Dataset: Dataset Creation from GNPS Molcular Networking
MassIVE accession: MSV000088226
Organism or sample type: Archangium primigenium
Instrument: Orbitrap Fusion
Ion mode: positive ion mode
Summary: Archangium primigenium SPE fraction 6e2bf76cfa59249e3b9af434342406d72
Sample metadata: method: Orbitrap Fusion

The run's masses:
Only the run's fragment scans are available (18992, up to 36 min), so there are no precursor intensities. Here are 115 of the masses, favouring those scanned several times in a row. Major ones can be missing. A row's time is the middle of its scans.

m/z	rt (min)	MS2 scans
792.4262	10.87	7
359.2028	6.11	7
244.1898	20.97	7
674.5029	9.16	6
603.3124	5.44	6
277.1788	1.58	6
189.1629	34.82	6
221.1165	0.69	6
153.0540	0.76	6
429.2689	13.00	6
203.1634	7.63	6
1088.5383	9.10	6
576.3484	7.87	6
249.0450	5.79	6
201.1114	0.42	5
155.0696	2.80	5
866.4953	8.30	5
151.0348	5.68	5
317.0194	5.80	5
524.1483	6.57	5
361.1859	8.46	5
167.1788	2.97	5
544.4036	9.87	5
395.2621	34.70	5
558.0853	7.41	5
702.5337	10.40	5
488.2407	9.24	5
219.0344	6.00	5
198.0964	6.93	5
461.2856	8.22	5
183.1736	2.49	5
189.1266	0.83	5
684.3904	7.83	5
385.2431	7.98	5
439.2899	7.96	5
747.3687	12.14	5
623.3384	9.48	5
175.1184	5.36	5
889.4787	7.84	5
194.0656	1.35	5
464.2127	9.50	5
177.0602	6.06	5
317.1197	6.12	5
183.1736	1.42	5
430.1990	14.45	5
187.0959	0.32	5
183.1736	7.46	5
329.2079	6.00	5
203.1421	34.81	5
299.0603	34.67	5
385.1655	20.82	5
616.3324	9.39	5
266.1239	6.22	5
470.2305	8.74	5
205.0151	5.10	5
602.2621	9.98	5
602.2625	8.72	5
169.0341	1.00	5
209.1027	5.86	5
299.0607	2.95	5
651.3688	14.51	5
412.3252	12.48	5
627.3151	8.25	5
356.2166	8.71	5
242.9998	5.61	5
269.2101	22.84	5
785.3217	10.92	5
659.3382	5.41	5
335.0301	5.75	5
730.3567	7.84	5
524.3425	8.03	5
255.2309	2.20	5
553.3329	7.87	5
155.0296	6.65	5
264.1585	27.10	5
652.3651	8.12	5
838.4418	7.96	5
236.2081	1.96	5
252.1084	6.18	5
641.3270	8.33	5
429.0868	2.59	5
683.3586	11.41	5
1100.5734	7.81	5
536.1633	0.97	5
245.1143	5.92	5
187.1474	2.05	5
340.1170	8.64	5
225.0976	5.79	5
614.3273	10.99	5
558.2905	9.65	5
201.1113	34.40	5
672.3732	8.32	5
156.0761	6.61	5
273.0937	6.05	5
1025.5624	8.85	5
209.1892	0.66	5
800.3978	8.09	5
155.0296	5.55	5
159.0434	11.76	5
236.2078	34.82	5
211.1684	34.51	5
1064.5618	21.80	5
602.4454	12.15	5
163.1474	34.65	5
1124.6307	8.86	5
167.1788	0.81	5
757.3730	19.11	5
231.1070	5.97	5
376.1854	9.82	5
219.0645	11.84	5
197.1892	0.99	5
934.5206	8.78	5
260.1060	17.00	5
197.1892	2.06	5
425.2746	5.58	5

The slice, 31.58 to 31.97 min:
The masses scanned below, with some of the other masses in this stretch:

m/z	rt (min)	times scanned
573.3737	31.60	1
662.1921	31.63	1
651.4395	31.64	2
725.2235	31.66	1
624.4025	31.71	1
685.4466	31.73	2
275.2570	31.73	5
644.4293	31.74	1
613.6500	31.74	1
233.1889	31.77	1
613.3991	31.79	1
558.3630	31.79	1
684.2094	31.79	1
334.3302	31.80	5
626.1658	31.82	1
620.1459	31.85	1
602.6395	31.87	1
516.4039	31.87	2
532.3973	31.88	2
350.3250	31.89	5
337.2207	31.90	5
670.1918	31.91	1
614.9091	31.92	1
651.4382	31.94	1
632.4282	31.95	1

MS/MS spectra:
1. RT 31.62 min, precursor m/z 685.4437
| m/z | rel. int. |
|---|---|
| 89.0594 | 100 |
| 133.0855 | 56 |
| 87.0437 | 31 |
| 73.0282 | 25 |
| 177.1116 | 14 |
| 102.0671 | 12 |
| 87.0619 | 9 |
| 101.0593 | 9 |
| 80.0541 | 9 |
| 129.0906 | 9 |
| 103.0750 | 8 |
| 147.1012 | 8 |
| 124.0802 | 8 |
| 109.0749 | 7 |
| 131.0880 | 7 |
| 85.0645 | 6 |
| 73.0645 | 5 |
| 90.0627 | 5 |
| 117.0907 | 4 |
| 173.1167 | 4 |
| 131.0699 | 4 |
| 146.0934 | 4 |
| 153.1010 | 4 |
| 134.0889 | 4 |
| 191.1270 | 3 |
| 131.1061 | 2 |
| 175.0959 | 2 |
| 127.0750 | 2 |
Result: Fragments with one fitting formula: 147.1012 C7H15O3+, 133.0855 C6H13O3+, 129.0906 C7H13O2+, 103.0750 C5H11O2+, 101.0593 C5H9O2+, 89.0594 C4H9O2+, 87.0437 C4H7O2+, 85.0645 C5H9O+, 73.0282 C3H5O2+.

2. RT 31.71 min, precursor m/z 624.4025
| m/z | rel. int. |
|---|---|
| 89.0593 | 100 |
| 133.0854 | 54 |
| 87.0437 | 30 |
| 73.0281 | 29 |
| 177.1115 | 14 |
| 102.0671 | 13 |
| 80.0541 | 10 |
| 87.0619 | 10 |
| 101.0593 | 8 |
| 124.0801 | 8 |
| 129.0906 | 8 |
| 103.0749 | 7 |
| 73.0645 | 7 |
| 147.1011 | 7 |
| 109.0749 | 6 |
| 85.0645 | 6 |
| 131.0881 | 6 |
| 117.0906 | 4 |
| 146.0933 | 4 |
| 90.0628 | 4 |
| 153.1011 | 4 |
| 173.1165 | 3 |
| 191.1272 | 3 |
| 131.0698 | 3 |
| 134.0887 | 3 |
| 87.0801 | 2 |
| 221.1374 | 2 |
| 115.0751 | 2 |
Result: Fragments with one fitting formula: 147.1011 C7H15O3+, 133.0854 C6H13O3+, 129.0906 C7H13O2+, 103.0749 C5H11O2+, 101.0593 C5H9O2+, 89.0593 C4H9O2+, 87.0437 C4H7O2+, 85.0645 C5H9O+, 73.0645 C4H9O+, 73.0281 C3H5O2+.

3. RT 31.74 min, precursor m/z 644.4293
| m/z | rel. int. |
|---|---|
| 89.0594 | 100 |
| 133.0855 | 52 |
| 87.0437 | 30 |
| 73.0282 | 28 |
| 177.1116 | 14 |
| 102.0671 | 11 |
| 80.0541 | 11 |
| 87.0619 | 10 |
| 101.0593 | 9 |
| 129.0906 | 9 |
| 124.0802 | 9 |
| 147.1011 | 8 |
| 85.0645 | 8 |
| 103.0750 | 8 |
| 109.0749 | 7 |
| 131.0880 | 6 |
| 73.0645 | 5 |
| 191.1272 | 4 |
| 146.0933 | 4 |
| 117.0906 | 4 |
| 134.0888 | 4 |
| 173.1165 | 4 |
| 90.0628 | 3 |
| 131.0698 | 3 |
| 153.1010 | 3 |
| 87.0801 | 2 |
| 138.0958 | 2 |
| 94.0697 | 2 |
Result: Fragments with one fitting formula: 147.1011 C7H15O3+, 133.0855 C6H13O3+, 129.0906 C7H13O2+, 103.0750 C5H11O2+, 101.0593 C5H9O2+, 89.0594 C4H9O2+, 87.0437 C4H7O2+, 85.0645 C5H9O+, 73.0645 C4H9O+, 73.0282 C3H5O2+.

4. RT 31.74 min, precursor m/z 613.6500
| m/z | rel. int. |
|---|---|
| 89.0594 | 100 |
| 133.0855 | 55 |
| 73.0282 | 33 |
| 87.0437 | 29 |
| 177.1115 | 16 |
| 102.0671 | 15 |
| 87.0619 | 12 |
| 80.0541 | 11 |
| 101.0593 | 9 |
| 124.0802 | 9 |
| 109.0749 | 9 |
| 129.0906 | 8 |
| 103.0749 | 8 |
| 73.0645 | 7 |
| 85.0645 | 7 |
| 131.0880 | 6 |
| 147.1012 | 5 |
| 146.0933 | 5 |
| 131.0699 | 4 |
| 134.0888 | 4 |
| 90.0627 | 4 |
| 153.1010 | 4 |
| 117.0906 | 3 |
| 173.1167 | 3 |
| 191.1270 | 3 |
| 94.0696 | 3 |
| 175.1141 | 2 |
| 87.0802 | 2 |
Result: Fragments with one fitting formula: 147.1012 C7H15O3+, 133.0855 C6H13O3+, 129.0906 C7H13O2+, 103.0749 C5H11O2+, 101.0593 C5H9O2+, 89.0594 C4H9O2+, 87.0437 C4H7O2+, 85.0645 C5H9O+, 73.0645 C4H9O+, 73.0282 C3H5O2+.

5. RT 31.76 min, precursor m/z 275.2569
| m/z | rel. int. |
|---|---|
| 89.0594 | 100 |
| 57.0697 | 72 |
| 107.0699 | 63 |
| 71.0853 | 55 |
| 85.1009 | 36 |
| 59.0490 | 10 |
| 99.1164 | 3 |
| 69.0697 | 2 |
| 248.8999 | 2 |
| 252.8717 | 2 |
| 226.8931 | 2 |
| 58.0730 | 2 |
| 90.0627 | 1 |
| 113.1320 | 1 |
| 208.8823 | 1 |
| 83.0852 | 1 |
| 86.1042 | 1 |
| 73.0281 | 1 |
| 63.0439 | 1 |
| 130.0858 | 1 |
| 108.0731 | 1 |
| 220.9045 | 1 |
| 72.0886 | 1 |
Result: Likely 2-(2-dodecoxyethoxy)ethanol, CCCCCCCCCCCCOCCOCCO or a close isomer (C16H34O3, [M+H]+). (p = 0.77).
Fragment ions: 57.0697 C4H9+; 59.0490 C3H7O+; 71.0853 C5H11+; 85.1009 C6H13+ loss of C10H22O3; 107.0699 C4H11O3+ loss of C12H24

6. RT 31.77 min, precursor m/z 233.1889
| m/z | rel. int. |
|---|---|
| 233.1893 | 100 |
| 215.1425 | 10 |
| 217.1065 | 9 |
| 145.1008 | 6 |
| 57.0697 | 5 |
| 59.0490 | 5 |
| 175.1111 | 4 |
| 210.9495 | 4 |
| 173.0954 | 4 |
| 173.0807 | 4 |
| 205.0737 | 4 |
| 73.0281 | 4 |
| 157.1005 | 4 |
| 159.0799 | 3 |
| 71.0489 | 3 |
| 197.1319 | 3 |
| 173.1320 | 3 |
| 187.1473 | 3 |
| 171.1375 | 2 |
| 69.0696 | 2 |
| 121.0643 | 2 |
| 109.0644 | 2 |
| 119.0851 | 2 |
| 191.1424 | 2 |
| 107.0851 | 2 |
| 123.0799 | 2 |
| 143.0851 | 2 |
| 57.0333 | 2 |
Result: Ion formula probably C16H25O+. This scan alone may not settle the call. (p = 0.86).
Fragment ions: 57.0333 C3H5O+ loss of C13H20; 57.0697 C4H9+ loss of C12H16O; 59.0490 C3H7O+ loss of C13H18; 69.0696 C5H9+ loss of C11H16O; 71.0489 C4H7O+ loss of C12H18; 107.0851 C8H11+ loss of C8H14O; 109.0644 C7H9O+ loss of C9H16; 119.0851 C9H11+ loss of C7H14O; 121.0643 C8H9O+ loss of C8H16; 123.0799 C8H11O+ loss of C8H14; 145.1008 C11H13+ loss of C5H12O; 173.1320 C13H17+ loss of C3H8O; 175.1111 C12H15O+ loss of C4H10; 187.1473 C14H19+ loss of C2H6O; 191.1424 C13H19O+ loss of C3H6; 233.1893 C16H25O+ precursor

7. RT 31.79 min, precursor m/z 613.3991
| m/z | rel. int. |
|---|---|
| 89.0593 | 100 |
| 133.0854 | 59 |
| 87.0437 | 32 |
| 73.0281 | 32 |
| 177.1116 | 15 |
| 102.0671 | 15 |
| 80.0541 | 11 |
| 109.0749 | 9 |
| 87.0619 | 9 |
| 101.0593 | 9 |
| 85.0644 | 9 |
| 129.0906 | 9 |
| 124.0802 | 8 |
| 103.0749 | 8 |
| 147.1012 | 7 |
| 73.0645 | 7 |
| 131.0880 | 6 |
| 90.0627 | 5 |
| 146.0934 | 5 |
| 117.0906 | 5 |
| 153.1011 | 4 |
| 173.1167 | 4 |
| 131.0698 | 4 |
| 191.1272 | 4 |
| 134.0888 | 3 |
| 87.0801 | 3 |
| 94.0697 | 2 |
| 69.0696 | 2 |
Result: Fragments with one fitting formula: 147.1012 C7H15O3+, 133.0854 C6H13O3+, 129.0906 C7H13O2+, 103.0749 C5H11O2+, 101.0593 C5H9O2+, 89.0593 C4H9O2+, 87.0437 C4H7O2+, 85.0644 C5H9O+, 73.0645 C4H9O+, 73.0281 C3H5O2+.

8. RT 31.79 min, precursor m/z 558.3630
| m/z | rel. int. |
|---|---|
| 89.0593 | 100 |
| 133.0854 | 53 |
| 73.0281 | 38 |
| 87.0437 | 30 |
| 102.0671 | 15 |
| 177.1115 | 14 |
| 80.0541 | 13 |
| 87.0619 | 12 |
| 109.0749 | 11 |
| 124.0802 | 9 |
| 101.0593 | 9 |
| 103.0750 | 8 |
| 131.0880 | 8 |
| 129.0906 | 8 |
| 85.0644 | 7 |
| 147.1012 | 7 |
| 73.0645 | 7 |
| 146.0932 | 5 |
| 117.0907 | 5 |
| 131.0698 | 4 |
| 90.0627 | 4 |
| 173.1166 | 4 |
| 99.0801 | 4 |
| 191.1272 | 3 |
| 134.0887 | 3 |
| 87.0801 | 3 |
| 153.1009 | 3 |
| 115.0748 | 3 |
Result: Ranked ion formulas (unconfirmed): C29H52NO9+ 0.08. Fragments with one fitting formula: 147.1012 C7H15O3+, 133.0854 C6H13O3+, 129.0906 C7H13O2+, 103.0750 C5H11O2+, 101.0593 C5H9O2+, 89.0593 C4H9O2+, 87.0437 C4H7O2+, 85.0644 C5H9O+, 73.0645 C4H9O+, 73.0281 C3H5O2+.

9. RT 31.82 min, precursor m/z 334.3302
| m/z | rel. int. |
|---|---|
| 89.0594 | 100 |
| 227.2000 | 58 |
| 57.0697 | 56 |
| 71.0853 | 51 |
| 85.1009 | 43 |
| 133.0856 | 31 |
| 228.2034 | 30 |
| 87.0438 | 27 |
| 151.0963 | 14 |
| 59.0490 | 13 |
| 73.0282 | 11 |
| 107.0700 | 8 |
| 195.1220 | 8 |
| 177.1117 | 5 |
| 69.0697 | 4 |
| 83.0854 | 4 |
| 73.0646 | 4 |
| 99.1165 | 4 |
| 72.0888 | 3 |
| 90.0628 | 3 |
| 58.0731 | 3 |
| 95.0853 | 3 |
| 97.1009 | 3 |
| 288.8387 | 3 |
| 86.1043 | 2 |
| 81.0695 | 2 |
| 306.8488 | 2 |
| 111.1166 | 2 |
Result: C19H44NO3+; most likely C19H40O3 as [M+NH4]+. No structure assigned. (p = 0.80).
Possible structures for C19H40O3 [M+NH4]+ (probability): 2-(2-pentadecoxyethoxy)ethanol, CCCCCCCCCCCCCCCOCCOCCO 0.46; not listed 0.54
Fragment ions: 57.0697 C4H9+; 59.0490 C3H7O+; 69.0697 C5H9+; 71.0853 C5H11+; 73.0282 C3H5O2+; 85.1009 C6H13+; 87.0438 C4H7O2+; 107.0700 C4H11O3+

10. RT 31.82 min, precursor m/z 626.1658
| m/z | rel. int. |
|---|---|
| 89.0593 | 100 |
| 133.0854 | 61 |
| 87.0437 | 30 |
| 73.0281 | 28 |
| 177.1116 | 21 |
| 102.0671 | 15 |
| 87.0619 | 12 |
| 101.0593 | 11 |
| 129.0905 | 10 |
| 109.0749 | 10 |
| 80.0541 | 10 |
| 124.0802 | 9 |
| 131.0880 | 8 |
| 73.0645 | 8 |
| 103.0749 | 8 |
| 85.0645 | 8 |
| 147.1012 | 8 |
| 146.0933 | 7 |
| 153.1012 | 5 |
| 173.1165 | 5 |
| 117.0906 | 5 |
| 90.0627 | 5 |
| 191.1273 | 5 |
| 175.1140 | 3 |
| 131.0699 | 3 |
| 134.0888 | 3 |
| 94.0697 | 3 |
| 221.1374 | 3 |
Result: Fragments with one fitting formula: 147.1012 C7H15O3+, 133.0854 C6H13O3+, 129.0905 C7H13O2+, 103.0749 C5H11O2+, 101.0593 C5H9O2+, 89.0593 C4H9O2+, 87.0437 C4H7O2+, 85.0645 C5H9O+, 73.0645 C4H9O+, 73.0281 C3H5O2+.

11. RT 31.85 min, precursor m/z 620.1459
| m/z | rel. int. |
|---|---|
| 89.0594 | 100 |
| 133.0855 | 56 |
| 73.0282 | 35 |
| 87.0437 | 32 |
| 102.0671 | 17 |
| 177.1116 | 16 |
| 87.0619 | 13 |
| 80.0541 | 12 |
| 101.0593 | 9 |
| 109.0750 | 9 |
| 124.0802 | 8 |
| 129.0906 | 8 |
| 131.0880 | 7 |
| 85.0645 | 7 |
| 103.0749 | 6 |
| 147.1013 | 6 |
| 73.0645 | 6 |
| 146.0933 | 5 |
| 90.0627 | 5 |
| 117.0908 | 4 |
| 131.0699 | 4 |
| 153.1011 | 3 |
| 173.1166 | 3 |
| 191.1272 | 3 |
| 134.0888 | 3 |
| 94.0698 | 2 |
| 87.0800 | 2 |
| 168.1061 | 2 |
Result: Fragments with one fitting formula: 147.1013 C7H15O3+, 133.0855 C6H13O3+, 129.0906 C7H13O2+, 103.0749 C5H11O2+, 101.0593 C5H9O2+, 89.0594 C4H9O2+, 87.0437 C4H7O2+, 85.0645 C5H9O+, 73.0645 C4H9O+, 73.0282 C3H5O2+.

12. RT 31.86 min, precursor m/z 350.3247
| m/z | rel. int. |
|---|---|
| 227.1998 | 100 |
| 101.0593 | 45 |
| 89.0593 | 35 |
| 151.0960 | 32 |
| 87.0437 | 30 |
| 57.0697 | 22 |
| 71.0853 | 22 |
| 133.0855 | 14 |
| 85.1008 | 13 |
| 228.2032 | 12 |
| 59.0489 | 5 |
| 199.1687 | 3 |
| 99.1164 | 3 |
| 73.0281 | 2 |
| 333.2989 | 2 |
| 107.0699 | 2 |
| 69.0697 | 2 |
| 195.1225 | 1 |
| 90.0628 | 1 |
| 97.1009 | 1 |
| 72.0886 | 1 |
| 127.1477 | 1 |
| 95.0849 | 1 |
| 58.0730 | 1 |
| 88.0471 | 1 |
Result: C19H44NO4+; most likely C19H40O4 as [M+NH4]+. No structure assigned. (p = 0.88). Likely class: Organooxygen compounds.
Possible structures for C19H40O4 [M+NH4]+ (probability): 2-[2-(2-tridecoxyethoxy)ethoxy]ethanol, CCCCCCCCCCCCCOCCOCCOCCO 0.45; 2-[2-[2-(11-methyldodecoxy)ethoxy]ethoxy]ethanol, CC(C)CCCCCCCCCCOCCOCCOCCO 0.05; not listed 0.50
Fragment ions: 57.0697 C4H9+; 59.0489 C3H7O+; 71.0853 C5H11+; 85.1008 C6H13+; 87.0437 C4H7O2+; 101.0593 C5H9O2+; 151.0960 C6H15O4+ loss of C13H29N

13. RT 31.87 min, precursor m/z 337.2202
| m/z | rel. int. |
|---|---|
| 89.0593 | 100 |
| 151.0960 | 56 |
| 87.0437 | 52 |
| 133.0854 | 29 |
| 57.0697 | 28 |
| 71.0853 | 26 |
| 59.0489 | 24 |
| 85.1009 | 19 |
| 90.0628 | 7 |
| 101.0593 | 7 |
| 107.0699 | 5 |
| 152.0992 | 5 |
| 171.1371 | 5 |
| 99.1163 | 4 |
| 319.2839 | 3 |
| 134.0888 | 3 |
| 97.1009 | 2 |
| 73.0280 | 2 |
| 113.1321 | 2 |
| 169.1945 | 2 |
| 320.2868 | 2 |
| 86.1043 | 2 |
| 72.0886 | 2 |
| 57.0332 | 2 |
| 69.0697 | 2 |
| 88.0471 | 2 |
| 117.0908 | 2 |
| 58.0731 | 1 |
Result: C16H33O7+; most likely C16H32O7 as [M+H]+. No structure assigned. (p = 0.88).
Fragment ions: 57.0697 C4H9+; 59.0489 C3H7O+; 71.0853 C5H11+; 85.1009 C6H13+; 87.0437 C4H7O2+; 89.0593 C4H9O2+; 101.0593 C5H9O2+; 107.0699 C4H11O3+; 133.0854 C6H13O3+; 151.0960 C6H15O4+ loss of C10H18O3; 171.1371 C10H19O2+ loss of C6H14O5

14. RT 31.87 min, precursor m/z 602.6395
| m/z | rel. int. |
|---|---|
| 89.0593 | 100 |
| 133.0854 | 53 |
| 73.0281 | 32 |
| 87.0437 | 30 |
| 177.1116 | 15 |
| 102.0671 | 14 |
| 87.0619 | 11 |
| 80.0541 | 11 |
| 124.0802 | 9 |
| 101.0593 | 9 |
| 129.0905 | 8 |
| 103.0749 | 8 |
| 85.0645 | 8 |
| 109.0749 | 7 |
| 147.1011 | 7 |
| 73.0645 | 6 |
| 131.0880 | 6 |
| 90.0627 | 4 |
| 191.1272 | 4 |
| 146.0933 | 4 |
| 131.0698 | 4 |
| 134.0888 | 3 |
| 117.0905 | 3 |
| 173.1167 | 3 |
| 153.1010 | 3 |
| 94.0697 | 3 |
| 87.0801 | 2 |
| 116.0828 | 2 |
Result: Fragments with one fitting formula: 147.1011 C7H15O3+, 133.0854 C6H13O3+, 129.0905 C7H13O2+, 103.0749 C5H11O2+, 101.0593 C5H9O2+, 89.0593 C4H9O2+, 87.0437 C4H7O2+, 85.0645 C5H9O+, 73.0645 C4H9O+, 73.0281 C3H5O2+.

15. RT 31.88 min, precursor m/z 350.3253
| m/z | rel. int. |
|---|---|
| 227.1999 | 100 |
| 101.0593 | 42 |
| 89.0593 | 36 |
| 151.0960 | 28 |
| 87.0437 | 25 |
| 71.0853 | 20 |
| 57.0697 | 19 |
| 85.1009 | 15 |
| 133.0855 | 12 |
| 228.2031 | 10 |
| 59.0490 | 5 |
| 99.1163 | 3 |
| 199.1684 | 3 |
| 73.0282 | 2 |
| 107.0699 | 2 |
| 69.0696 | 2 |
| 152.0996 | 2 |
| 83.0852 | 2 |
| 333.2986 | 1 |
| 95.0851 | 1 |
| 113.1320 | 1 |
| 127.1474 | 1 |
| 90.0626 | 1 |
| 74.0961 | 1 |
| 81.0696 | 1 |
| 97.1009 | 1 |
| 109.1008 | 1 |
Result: C19H44NO4+; most likely C19H40O4 as [M+NH4]+. No structure assigned. (p = 0.88).
Possible structures for C19H40O4 [M+NH4]+ (probability): 2-[2-(2-tridecoxyethoxy)ethoxy]ethanol, CCCCCCCCCCCCCOCCOCCOCCO 0.45; 2-[2-[2-(11-methyldodecoxy)ethoxy]ethoxy]ethanol, CC(C)CCCCCCCCCCOCCOCCOCCO 0.05; not listed 0.50
Fragment ions: 57.0697 C4H9+; 59.0490 C3H7O+; 71.0853 C5H11+; 85.1009 C6H13+; 87.0437 C4H7O2+; 101.0593 C5H9O2+; 151.0960 C6H15O4+ loss of C13H29N

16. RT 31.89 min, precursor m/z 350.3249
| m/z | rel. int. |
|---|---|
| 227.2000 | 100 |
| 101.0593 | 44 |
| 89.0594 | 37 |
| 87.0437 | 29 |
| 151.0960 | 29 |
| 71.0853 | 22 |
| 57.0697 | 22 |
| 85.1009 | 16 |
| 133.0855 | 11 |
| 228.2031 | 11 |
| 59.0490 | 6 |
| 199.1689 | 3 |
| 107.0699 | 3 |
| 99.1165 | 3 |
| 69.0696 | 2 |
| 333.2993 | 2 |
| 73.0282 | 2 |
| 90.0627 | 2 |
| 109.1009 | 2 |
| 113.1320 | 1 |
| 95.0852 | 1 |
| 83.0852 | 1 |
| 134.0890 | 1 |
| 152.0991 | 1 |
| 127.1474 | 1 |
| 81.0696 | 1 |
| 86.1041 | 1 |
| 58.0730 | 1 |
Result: C19H44NO4+; most likely C19H40O4 as [M+NH4]+. No structure assigned. (p = 0.88).
Possible structures for C19H40O4 [M+NH4]+ (probability): 2-[2-(2-tridecoxyethoxy)ethoxy]ethanol, CCCCCCCCCCCCCOCCOCCOCCO 0.45; 2-[2-[2-(11-methyldodecoxy)ethoxy]ethoxy]ethanol, CC(C)CCCCCCCCCCOCCOCCOCCO 0.05; not listed 0.50
Fragment ions: 57.0697 C4H9+; 59.0490 C3H7O+; 71.0853 C5H11+; 85.1009 C6H13+; 87.0437 C4H7O2+; 101.0593 C5H9O2+; 151.0960 C6H15O4+ loss of C13H29N

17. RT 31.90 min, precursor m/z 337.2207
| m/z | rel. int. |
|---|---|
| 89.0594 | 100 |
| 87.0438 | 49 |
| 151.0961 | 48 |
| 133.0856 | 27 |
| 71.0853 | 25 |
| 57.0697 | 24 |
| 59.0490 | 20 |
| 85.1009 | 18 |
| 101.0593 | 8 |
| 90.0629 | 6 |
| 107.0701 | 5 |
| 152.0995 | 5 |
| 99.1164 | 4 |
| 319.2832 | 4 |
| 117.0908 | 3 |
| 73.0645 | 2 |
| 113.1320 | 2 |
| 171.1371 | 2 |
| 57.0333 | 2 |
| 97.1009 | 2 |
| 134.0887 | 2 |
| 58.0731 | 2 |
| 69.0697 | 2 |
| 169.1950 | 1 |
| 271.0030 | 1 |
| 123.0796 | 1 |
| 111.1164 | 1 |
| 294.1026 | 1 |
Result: C16H33O7+; most likely C16H32O7 as [M+H]+. No structure assigned. (p = 0.88).
Fragment ions: 57.0697 C4H9+; 59.0490 C3H7O+; 71.0853 C5H11+; 85.1009 C6H13+; 87.0438 C4H7O2+; 89.0594 C4H9O2+; 99.1164 C7H15+; 101.0593 C5H9O2+; 107.0701 C4H11O3+; 133.0856 C6H13O3+; 151.0961 C6H15O4+ loss of C10H18O3

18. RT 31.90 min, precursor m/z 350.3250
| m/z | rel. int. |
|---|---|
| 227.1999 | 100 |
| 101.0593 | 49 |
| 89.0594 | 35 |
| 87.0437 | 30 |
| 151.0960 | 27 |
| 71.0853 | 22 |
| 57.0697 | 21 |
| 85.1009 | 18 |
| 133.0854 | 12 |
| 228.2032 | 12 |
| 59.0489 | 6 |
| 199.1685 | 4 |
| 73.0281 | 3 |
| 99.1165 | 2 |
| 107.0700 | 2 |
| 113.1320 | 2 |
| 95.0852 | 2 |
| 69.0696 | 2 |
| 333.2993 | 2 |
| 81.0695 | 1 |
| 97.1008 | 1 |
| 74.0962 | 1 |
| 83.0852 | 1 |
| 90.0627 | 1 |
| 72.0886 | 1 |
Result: C19H44NO4+; most likely C19H40O4 as [M+NH4]+. No structure assigned. (p = 0.88). Likely class: Organooxygen compounds.
Possible structures for C19H40O4 [M+NH4]+ (probability): 2-[2-(2-tridecoxyethoxy)ethoxy]ethanol, CCCCCCCCCCCCCOCCOCCOCCO 0.45; 2-[2-[2-(11-methyldodecoxy)ethoxy]ethoxy]ethanol, CC(C)CCCCCCCCCCOCCOCCOCCO 0.05; not listed 0.50
Fragment ions: 57.0697 C4H9+; 59.0489 C3H7O+; 71.0853 C5H11+; 85.1009 C6H13+; 87.0437 C4H7O2+; 101.0593 C5H9O2+; 151.0960 C6H15O4+ loss of C13H29N

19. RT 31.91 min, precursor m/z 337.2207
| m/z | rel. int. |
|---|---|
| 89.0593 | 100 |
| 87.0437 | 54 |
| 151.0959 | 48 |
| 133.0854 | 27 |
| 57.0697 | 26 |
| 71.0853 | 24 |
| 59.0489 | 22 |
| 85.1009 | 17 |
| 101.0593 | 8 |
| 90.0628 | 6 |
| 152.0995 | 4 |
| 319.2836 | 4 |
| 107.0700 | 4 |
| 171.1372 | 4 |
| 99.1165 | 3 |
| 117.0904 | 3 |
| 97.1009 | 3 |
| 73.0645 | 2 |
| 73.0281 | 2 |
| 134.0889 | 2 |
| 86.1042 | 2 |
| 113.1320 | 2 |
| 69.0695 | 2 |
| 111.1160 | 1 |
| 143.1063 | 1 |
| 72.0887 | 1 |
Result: C16H33O7+; most likely C16H32O7 as [M+H]+. No structure assigned. (p = 0.88).
Fragment ions: 57.0697 C4H9+; 59.0489 C3H7O+; 71.0853 C5H11+; 85.1009 C6H13+; 87.0437 C4H7O2+; 89.0593 C4H9O2+; 101.0593 C5H9O2+; 107.0700 C4H11O3+; 133.0854 C6H13O3+; 151.0959 C6H15O4+ loss of C10H18O3; 171.1372 C10H19O2+ loss of C6H14O5

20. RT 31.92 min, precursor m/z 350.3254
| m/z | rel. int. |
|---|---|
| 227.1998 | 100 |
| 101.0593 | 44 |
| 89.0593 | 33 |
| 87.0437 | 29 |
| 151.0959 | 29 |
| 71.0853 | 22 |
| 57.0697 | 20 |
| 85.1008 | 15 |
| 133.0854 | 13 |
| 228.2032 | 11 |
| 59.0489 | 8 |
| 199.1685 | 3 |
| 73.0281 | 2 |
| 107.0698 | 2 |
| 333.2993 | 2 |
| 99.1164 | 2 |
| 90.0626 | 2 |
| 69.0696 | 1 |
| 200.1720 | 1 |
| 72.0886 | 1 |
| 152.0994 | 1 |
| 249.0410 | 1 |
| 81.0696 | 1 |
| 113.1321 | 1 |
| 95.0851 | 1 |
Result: C19H44NO4+; most likely C19H40O4 as [M+NH4]+. No structure assigned. (p = 0.88).
Possible structures for C19H40O4 [M+NH4]+ (probability): 2-[2-(2-tridecoxyethoxy)ethoxy]ethanol, CCCCCCCCCCCCCOCCOCCOCCO 0.45; 2-[2-[2-(11-methyldodecoxy)ethoxy]ethoxy]ethanol, CC(C)CCCCCCCCCCOCCOCCOCCO 0.05; not listed 0.50
Fragment ions: 57.0697 C4H9+; 59.0489 C3H7O+; 71.0853 C5H11+; 85.1008 C6H13+; 87.0437 C4H7O2+; 101.0593 C5H9O2+; 151.0959 C6H15O4+ loss of C13H29N

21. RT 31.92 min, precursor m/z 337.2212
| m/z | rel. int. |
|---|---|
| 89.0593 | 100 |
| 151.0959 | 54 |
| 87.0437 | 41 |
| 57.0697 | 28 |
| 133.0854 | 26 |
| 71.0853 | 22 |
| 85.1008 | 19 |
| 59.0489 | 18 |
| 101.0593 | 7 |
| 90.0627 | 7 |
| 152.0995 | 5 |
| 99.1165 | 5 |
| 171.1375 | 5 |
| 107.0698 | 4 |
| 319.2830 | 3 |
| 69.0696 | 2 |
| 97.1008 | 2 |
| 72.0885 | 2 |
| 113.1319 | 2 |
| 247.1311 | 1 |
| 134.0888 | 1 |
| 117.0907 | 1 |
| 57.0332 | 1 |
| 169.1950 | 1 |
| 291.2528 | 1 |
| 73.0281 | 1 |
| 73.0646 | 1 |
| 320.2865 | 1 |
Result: C16H33O7+; most likely C16H32O7 as [M+H]+. No structure assigned. (p = 0.88).
Fragment ions: 57.0697 C4H9+; 59.0489 C3H7O+; 71.0853 C5H11+; 85.1008 C6H13+; 87.0437 C4H7O2+; 89.0593 C4H9O2+; 99.1165 C7H15+; 101.0593 C5H9O2+; 107.0698 C4H11O3+; 133.0854 C6H13O3+; 151.0959 C6H15O4+ loss of C10H18O3; 171.1375 C10H19O2+ loss of C6H14O5

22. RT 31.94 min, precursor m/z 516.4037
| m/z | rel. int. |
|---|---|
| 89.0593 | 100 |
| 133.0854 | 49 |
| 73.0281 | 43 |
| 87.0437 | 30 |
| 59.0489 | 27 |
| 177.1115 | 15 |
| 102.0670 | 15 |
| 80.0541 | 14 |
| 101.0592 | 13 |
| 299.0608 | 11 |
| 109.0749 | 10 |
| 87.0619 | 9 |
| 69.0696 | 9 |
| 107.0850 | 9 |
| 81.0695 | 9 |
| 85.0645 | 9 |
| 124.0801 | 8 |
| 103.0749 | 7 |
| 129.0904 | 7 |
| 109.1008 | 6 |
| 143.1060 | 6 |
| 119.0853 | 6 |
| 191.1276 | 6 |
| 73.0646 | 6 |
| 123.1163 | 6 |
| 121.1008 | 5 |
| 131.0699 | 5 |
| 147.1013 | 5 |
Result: Ion formula probably C32H54NO4+. (p = 0.68).
Fragment ions: 59.0489 C3H7O+; 69.0696 C5H9+; 73.0281 C3H5O2+; 73.0646 C4H9O+; 81.0695 C6H9+; 85.0645 C5H9O+; 87.0437 C4H7O2+; 101.0592 C5H9O2+; 103.0749 C5H11O2+; 107.0850 C8H11+; 109.1008 C8H13+; 119.0853 C9H11+; 121.1008 C9H13+; 123.1163 C9H15+; 129.0904 C7H13O2+; 131.0699 C6H11O3+; 143.1060 C8H15O2+; 147.1013 C7H15O3+; 191.1276 C9H19O4+

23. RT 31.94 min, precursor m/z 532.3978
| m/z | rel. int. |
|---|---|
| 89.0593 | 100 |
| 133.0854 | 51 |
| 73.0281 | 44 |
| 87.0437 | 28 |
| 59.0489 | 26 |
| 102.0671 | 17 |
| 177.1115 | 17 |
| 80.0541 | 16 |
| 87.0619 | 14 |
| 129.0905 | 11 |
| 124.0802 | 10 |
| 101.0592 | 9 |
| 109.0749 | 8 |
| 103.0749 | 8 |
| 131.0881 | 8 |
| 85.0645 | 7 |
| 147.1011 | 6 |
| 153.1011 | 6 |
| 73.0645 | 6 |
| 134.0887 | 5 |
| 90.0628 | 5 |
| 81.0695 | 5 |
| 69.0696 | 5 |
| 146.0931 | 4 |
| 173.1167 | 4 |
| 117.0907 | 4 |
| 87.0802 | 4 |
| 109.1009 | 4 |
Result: Ion formula probably C32H54NO5+. This ion alone may not settle the call. (p = 0.55).
Fragment ions: 59.0489 C3H7O+; 69.0696 C5H9+; 73.0281 C3H5O2+; 73.0645 C4H9O+; 81.0695 C6H9+; 85.0645 C5H9O+; 87.0437 C4H7O2+; 101.0592 C5H9O2+; 103.0749 C5H11O2+; 129.0905 C7H13O2+; 147.1011 C7H15O3+; 173.1167 C9H17O3+

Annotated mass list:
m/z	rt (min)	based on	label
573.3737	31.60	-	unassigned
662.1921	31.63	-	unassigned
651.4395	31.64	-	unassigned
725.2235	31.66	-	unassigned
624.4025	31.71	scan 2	unassigned
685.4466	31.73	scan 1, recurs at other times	unassigned (perhaps background, or a peak's tail)
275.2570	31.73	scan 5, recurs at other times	likely 2-(2-dodecoxyethoxy)ethanol or an isomer, C16H34O3 [M+H]+, usually a lab contaminant (perhaps background, or a peak's tail)
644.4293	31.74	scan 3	unassigned
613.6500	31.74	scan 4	unassigned
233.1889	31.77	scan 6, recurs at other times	tentatively C16H25O+ (perhaps background, or a peak's tail)
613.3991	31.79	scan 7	unassigned
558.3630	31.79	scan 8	unassigned
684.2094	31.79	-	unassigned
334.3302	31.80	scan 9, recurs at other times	probably C19H40O3 [M+NH4]+ (perhaps background, or a peak's tail)
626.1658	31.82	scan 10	unassigned
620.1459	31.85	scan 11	unassigned
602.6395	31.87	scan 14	unassigned
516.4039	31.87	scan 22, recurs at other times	tentatively C32H54NO4+ (perhaps background, or a peak's tail)
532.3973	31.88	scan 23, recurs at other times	tentatively C32H54NO5+ (perhaps background, or a peak's tail)
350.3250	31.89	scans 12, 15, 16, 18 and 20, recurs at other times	probably C19H40O4 [M+NH4]+ (perhaps background, or a peak's tail)
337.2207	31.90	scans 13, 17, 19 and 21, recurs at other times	probably C16H32O7 [M+H]+ (perhaps background, or a peak's tail)
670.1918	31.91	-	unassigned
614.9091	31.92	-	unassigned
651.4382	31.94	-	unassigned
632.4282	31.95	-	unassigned